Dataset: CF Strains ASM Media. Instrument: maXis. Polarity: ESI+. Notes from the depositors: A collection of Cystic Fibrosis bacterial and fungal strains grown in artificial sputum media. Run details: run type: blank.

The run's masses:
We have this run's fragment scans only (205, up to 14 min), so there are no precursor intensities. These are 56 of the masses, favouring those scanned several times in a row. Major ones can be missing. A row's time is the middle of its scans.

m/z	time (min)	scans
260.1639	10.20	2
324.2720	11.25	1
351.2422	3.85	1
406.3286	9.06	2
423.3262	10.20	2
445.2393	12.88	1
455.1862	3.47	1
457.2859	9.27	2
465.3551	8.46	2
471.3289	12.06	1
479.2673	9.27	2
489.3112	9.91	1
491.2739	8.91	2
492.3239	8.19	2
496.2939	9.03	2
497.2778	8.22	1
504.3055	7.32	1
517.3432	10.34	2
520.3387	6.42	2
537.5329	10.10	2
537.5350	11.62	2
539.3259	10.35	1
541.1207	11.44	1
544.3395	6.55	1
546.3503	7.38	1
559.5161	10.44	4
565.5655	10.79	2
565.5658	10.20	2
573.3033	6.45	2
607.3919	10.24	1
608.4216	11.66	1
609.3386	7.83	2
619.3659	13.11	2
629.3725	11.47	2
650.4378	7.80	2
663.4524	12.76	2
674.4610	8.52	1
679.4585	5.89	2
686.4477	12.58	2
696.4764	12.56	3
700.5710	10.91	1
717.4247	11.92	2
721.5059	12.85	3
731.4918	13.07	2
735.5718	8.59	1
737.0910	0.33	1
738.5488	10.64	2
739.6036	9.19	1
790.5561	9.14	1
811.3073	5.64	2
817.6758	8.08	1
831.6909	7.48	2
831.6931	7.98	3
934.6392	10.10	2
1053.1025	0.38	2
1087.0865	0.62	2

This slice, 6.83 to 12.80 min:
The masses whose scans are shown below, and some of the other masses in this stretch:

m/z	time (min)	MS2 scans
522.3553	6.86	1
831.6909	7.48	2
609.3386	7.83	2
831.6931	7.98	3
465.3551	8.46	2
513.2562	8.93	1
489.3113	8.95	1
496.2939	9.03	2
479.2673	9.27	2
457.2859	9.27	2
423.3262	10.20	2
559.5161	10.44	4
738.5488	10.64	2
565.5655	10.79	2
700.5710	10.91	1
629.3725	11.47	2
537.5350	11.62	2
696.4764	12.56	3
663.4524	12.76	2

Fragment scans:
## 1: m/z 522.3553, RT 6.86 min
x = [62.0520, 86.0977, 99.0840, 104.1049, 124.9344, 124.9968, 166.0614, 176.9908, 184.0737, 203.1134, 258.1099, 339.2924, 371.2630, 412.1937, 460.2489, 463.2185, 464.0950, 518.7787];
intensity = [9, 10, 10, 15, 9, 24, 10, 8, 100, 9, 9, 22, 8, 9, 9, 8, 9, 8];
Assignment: Ion formula C26H53NO7P+; adduct and structure open. Estimated probability 0.99.

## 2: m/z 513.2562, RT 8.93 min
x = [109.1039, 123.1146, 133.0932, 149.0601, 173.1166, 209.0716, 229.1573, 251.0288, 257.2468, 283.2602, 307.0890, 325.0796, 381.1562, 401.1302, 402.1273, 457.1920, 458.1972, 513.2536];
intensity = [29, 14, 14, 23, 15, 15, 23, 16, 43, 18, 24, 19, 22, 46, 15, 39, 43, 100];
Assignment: Precursor loses C4H8 to 457.1920.

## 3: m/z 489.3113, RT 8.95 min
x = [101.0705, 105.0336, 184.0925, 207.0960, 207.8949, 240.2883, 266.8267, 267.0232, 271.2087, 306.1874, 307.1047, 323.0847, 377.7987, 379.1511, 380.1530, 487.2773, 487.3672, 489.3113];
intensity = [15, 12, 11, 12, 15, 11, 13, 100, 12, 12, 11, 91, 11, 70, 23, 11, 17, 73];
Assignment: Low-mass fragments fit 101.0705 C4H9N2O+.

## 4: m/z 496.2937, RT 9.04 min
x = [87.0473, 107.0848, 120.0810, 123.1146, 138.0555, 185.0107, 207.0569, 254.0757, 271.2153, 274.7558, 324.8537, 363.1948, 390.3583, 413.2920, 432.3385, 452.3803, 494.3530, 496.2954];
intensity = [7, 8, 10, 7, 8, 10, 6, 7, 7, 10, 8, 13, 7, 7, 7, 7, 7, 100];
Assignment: Ion formula probably C28H44NNaO3P+. This ion alone may not settle the call.

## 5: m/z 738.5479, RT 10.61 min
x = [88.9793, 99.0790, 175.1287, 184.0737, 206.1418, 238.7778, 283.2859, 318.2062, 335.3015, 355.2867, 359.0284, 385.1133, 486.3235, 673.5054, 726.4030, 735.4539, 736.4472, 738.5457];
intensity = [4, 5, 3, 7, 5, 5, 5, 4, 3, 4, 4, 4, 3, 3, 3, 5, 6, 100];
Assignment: ether phosphatidylcholine; PC O-34:5; C42H76NO7P; [M+H]+.

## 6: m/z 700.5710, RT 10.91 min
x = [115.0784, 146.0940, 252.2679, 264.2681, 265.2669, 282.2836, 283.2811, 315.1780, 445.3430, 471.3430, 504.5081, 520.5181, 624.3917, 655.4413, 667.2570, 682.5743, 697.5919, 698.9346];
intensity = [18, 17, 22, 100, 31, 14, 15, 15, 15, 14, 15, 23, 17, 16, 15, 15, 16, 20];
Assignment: hexosylceramide; HexCer 18:1;O2/16:0; C40H77NO8; [M+H]+. Double-bond positions are not determined.

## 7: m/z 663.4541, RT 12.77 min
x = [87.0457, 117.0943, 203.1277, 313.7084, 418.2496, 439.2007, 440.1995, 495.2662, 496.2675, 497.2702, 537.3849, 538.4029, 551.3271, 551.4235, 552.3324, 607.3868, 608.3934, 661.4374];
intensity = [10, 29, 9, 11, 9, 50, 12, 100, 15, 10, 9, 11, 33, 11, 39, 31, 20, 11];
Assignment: C42H63O4P, [M+H]+: Tris(2,4-di-tert-butylphenyl)phosphate or an isomer (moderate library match). C(C)(C)(C)c1cc(C(C)(C)C)ccc1OP(=O)(Oc1ccc(C(C)(C)C)cc1C(C)(C)C)Oc1ccc(C(C)(C)C)cc1C(C)(C)C

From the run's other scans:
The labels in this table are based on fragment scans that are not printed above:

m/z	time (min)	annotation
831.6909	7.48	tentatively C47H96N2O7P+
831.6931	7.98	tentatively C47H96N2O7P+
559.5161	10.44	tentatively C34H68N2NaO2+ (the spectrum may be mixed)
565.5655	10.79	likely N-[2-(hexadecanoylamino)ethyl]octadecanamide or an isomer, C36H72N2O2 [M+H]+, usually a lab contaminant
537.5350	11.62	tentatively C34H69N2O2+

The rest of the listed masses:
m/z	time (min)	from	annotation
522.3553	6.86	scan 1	C26H53NO7P+
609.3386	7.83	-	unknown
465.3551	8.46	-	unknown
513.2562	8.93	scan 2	unknown
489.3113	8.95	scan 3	unknown
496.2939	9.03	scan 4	tentatively C28H44NNaO3P+
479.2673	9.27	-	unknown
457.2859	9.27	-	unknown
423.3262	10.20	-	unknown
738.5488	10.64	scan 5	PC O-34:5, C42H76NO7P [M+H]+
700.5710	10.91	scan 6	HexCer 18:1;O2/16:0, C40H77NO8 [M+H]+
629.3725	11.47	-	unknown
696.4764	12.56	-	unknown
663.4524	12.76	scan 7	tentatively Tris(2,4-di-tert-butylphenyl)phosphate or an isomer, C42H63O4P [M+H]+, usually a lab contaminant